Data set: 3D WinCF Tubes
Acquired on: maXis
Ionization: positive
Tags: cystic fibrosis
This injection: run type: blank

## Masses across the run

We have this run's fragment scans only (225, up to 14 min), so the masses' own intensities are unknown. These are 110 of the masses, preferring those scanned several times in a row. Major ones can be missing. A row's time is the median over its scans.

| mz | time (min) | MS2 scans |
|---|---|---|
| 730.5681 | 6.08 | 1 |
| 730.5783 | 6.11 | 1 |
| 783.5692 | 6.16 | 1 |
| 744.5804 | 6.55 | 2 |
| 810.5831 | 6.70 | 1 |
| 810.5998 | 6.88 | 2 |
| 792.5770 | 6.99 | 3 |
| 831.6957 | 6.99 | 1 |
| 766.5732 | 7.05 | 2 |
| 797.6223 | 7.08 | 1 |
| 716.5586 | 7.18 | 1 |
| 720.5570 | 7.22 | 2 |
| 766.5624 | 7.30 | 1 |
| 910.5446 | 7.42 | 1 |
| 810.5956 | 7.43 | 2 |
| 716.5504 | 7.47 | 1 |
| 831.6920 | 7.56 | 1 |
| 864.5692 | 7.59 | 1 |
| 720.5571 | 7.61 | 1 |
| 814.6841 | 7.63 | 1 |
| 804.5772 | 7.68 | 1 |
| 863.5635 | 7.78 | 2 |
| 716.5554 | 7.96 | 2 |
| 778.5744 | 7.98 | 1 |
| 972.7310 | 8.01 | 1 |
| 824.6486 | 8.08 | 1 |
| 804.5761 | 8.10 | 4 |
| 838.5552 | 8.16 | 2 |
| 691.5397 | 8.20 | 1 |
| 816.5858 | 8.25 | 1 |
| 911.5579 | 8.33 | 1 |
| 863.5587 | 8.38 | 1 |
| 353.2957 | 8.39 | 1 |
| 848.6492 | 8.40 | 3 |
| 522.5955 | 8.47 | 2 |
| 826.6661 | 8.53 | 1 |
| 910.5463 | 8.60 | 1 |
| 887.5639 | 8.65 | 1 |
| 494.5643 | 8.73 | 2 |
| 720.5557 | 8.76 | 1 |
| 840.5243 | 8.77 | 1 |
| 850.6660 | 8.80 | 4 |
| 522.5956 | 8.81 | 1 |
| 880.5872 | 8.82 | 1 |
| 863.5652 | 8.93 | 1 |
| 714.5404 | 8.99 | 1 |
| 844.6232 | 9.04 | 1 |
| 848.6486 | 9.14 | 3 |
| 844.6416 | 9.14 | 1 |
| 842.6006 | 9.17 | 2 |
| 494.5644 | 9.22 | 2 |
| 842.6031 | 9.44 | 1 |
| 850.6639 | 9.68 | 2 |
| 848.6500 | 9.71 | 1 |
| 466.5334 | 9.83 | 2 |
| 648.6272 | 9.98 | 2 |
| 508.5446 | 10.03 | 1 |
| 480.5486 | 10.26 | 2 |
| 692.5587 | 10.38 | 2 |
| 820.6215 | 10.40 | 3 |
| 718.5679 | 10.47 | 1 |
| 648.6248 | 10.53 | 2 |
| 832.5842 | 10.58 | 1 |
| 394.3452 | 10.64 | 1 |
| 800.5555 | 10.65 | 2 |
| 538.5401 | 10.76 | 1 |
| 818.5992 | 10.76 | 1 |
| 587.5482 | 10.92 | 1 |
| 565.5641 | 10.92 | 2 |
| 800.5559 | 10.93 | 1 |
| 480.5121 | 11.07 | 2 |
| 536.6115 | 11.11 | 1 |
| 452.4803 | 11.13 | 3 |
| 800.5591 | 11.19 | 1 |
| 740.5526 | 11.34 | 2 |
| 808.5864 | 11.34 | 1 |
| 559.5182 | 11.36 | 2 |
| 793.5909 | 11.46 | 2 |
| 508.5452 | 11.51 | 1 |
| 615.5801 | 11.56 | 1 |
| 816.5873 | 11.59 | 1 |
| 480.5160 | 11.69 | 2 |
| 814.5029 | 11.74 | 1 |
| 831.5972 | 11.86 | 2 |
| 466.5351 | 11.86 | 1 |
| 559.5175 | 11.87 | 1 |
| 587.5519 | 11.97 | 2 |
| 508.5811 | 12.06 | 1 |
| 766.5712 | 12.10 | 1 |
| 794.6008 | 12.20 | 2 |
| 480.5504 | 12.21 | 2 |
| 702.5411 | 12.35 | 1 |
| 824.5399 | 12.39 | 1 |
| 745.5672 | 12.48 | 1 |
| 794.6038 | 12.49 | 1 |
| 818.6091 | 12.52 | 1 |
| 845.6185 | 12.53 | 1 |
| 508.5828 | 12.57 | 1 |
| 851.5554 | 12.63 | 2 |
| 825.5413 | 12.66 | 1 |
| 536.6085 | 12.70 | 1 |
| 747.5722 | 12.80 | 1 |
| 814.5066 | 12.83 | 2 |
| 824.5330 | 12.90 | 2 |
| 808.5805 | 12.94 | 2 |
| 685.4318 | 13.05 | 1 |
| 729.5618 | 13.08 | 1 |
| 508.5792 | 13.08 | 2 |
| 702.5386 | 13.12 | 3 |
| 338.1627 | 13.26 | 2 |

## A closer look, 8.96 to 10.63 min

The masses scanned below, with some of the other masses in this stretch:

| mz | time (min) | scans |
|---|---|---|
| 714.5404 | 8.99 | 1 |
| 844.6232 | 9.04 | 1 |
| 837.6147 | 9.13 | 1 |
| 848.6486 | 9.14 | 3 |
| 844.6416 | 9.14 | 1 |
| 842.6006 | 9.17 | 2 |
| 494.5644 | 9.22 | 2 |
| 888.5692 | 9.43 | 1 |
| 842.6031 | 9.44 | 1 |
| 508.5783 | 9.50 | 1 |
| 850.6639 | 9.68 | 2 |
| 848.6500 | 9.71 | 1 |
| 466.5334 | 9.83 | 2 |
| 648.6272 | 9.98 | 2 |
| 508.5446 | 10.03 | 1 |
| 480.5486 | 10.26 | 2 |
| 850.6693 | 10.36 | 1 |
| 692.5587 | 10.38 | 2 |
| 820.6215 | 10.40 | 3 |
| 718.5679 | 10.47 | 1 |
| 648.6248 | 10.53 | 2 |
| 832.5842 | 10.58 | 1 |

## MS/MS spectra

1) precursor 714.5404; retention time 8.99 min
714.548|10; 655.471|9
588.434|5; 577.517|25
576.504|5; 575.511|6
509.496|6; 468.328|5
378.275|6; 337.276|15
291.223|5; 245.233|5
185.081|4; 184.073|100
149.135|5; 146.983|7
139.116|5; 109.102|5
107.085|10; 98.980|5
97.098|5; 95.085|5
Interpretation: Tentative composition C38H78NNaO7P+. Another ion of the same compound would help confirm this.
Peak assignments:
  95.085 C7H11+
  107.085 C8H11+
  109.102 C8H13+
  185.081 C9H13O4+
  655.471 C35H69NaO7P+

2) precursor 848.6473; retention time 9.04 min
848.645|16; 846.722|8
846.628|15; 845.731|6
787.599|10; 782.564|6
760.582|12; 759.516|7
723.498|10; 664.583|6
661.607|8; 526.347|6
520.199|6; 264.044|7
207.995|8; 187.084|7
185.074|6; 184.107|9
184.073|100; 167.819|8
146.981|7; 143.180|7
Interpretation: Tentative composition C48H92NNaO7P+. Another ion of the same compound would help confirm this.
Peak assignments:
  143.180 C10H23+
  146.981 C2H5NaO4P+
  787.599 C46H85NaO6P+
  848.645 C48H92NNaO7P+ precursor

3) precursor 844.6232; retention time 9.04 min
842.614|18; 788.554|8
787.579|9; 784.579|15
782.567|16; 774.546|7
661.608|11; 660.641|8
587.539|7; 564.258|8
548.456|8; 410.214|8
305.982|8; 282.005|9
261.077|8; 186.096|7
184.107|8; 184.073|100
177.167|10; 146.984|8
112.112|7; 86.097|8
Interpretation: Tentative composition C48H88NNaO7P+. Another ion of the same compound would help confirm this.
Peak assignments:
  86.097 C5H12N+
  112.112 C7H14N+
  146.984 C4H4O4P+
  788.554 C44H80NNaO7P+

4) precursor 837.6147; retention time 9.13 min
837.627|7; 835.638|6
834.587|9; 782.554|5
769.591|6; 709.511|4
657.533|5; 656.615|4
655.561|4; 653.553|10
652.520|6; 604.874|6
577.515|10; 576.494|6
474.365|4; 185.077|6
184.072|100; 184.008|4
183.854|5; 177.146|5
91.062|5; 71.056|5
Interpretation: Tentative composition C47H86N2O8P+.
Peak assignments:
  576.494 C36H66NO4+
  656.615 C40H82NO5+
  709.511 C41H74O7P+

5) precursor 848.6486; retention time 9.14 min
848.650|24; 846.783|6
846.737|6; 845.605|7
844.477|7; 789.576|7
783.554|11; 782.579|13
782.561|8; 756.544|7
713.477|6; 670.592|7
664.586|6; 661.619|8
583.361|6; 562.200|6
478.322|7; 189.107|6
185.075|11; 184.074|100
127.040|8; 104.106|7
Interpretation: Tentative composition C48H92NNaO7P+. Another ion of the same compound would help confirm this.
Peak assignments:
  104.106 C5H14NO+
  478.322 C22H50NNaO6P+
  789.576 C45H83NaO7P+
  848.650 C48H92NNaO7P+ precursor

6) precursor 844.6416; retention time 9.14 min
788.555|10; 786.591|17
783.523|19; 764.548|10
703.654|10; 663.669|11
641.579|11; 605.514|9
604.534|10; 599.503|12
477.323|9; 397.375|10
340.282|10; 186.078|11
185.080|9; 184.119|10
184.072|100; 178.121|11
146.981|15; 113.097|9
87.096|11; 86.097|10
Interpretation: Tentatively the lipid PS 41:0 (C47H92NO10P, [M+H-H2O]+).
Peak assignments:
  86.097 C5H12N+
  113.097 C7H13O+
  178.121 C11H16NO+
  185.080 C9H13O4+
  340.282 C20H38NO3+
  605.514 C38H69O5+
  786.591 C44H85NO8P+

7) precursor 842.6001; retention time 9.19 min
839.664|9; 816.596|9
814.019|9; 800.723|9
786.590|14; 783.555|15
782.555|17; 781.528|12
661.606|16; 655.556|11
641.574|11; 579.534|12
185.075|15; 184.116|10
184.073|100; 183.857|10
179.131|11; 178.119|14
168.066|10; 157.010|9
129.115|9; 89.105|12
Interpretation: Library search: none. No formula scored well.

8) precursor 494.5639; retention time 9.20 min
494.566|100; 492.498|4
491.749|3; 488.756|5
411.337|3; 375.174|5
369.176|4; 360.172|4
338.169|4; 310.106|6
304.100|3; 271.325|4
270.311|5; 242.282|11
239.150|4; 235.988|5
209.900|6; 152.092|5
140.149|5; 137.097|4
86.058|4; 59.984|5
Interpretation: Tentative composition C34H72N+. A better scan would help confirm this.

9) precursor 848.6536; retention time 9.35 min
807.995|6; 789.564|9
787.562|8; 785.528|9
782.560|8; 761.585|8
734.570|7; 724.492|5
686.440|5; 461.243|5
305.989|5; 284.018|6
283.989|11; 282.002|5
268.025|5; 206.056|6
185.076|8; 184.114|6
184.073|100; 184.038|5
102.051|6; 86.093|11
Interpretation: Level 3: PC O-42:6 | C50H90NO7P | [M+H]+. Sum composition; the individual chains are not resolved.
Peak assignments:
  206.056 C7H13NO4P+
  761.585 C46H82O6P+

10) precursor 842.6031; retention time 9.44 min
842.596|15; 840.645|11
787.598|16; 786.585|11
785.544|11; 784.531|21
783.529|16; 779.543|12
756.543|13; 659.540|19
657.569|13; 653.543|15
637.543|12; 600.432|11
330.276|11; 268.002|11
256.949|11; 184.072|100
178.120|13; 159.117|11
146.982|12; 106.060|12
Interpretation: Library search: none. No formula scored well. Neutral losses: C3H9N to 783.529. Small ions: 159.117 C12H15+.

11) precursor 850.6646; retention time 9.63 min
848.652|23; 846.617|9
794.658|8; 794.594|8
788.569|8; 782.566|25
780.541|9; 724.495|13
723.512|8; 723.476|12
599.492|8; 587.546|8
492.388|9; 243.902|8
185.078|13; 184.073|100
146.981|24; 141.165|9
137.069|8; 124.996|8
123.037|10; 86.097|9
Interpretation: Likely the lipid PC O-42:5 (C50H92NO7P, [M+H]+).

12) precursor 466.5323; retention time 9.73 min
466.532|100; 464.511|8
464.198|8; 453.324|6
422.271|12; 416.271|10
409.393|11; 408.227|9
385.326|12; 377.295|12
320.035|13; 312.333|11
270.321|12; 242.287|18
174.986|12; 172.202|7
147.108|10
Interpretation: Tentative composition C32H68N+. A better scan would help confirm this.

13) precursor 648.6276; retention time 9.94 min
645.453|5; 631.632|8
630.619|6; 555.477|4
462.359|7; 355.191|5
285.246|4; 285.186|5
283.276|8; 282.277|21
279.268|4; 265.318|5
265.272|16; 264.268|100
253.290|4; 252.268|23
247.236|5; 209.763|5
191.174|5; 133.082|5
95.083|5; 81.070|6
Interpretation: [M+H]+ of Cer 18:1;O2/24:1, C42H81NO3 (rule-based lipid annotation). Double-bond positions are not determined.
Peak assignments:
  81.070 C6H9+
  252.268 C17H34N+
  253.290 C18H37+
  264.268 C18H34N+
  279.268 C19H35O+
  282.277 C18H36NO+
  630.619 C42H80NO2+

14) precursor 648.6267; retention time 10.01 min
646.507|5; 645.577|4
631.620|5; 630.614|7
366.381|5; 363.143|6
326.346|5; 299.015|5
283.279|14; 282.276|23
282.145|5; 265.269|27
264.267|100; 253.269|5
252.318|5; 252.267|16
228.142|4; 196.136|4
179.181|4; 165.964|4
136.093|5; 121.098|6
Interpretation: [M+H]+ of Cer 18:1;O2/24:1, C42H81NO3 (rule-based lipid annotation).
Peak assignments:
  252.267 C17H34N+
  264.267 C18H34N+
  630.614 C42H80NO2+

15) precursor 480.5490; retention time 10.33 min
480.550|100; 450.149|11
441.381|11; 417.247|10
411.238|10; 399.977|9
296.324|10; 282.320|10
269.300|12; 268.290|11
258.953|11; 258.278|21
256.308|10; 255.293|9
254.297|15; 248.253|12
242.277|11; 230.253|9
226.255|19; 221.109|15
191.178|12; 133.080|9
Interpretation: Tentative composition C33H70N+. A better scan would help confirm this.

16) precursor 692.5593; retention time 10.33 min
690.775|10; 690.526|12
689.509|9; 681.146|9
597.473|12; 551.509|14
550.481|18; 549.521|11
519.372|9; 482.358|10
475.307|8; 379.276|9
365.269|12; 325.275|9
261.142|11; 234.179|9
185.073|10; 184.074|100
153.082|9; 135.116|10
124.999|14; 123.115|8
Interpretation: Lipid: PC O-30:0 (C38H78NO7P, [M+H]+). Only the total of carbons and double bonds is known.
Peak assignments:
  124.999 C2H6O4P+
  135.116 C10H15+
  365.269 C22H37O4+
  482.358 C24H53NO6P+
  549.521 C36H69O3+

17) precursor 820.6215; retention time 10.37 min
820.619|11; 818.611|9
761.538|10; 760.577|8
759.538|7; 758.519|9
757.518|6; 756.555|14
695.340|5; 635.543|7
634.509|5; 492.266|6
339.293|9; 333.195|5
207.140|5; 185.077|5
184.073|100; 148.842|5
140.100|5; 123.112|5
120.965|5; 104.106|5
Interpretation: Likely the lipid PC O-40:6 (C48H86NO7P, [M+H]+).
Peak assignments:
  104.106 C5H14NO+
  820.619 C48H87NO7P+ precursor

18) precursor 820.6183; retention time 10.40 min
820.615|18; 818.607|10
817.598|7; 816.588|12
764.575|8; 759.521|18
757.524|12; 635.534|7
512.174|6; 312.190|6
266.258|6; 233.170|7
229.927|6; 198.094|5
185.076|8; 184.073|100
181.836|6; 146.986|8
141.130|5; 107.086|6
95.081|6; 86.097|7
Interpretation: Likely the lipid PC O-40:6 (C48H86NO7P, [M+H]+).
Peak assignments:
  86.097 C5H12N+
  107.086 C8H11+
  312.190 C13H31NO5P+
  820.615 C48H87NO7P+ precursor

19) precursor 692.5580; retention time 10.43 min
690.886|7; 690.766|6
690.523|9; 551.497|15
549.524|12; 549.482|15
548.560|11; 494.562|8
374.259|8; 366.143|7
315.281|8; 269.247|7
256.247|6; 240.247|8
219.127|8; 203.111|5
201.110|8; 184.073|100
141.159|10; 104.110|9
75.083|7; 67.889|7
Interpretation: Lipid: PC O-30:0 (C38H78NO7P, [M+H]+). Sum composition; the individual chains are not resolved.
Peak assignments:
  201.110 C10H17O4+
  269.247 C17H33O2+
  494.562 C34H72N+
  549.524 C36H69O3+

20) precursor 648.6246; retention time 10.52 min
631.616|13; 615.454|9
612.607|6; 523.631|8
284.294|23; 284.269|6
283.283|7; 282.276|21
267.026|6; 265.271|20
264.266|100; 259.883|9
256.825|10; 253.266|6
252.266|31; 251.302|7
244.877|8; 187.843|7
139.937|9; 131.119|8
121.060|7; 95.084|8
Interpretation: Likely the lipid Cer 42:2;O2 (C42H81NO3, [M+H]+).
Peak assignments:
  95.084 C7H11+
  252.266 C17H34N+
  264.266 C18H34N+
  282.276 C18H36NO+
  284.294 C18H38NO+
  612.607 C42H78NO+

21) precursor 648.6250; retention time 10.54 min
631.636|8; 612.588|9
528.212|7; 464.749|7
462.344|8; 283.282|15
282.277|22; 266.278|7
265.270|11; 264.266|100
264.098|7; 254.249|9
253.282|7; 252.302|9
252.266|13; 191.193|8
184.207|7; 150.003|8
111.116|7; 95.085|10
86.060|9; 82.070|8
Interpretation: Level 3: Cer 18:1;O2/24:1 | C42H81NO3 | [M+H]+. Double-bond positions are not determined.
Peak assignments:
  86.060 C4H8NO+
  95.085 C7H11+
  111.116 C8H15+
  252.266 C17H34N+
  254.249 C16H32NO+
  264.266 C18H34N+
  282.277 C18H36NO+

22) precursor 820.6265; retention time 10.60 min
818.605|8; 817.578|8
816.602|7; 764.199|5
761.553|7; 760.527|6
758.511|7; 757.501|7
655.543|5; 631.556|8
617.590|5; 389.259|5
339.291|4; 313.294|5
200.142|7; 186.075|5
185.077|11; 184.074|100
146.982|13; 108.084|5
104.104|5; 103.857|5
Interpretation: C48H87NO7P+; most likely C48H86NO7P as [M+H]+. No structure assigned. Likely class: Glycerophospholipids.
Peak assignments:
  186.075 C8H12NO4+
  200.142 C14H18N+
  617.590 C41H77O3+

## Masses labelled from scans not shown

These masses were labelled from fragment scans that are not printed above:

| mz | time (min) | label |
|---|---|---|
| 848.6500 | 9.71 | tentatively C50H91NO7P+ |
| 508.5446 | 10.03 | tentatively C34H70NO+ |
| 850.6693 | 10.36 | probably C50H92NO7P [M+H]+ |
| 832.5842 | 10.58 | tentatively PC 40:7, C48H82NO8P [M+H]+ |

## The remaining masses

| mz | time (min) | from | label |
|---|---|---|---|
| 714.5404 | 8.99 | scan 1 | tentatively C38H78NNaO7P+ |
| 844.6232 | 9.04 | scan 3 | tentatively C48H88NNaO7P+ |
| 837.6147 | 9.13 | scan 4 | tentatively C47H86N2O8P+ |
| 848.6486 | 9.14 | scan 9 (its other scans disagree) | PC O-42:6, C50H90NO7P [M+H]+ |
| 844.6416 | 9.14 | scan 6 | tentatively PS 41:0, C47H92NO10P [M+H-H2O]+ |
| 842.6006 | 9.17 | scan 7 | not assigned |
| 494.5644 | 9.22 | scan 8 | tentatively C34H72N+ |
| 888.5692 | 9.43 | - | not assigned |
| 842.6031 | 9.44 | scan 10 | not assigned |
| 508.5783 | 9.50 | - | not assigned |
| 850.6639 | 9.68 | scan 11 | likely PC O-42:5, C50H92NO7P [M+H]+ |
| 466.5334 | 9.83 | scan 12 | tentatively C32H68N+ |
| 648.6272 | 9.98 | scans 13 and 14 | Cer 18:1;O2/24:1, C42H81NO3 [M+H]+ |
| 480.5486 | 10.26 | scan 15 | tentatively C33H70N+ |
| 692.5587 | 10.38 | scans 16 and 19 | PC O-30:0, C38H78NO7P [M+H]+ |
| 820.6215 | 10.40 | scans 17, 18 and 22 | likely PC O-40:6, C48H86NO7P [M+H]+ |
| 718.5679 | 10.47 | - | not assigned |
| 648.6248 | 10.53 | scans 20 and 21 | likely Cer 42:2;O2, C42H81NO3 [M+H]+ |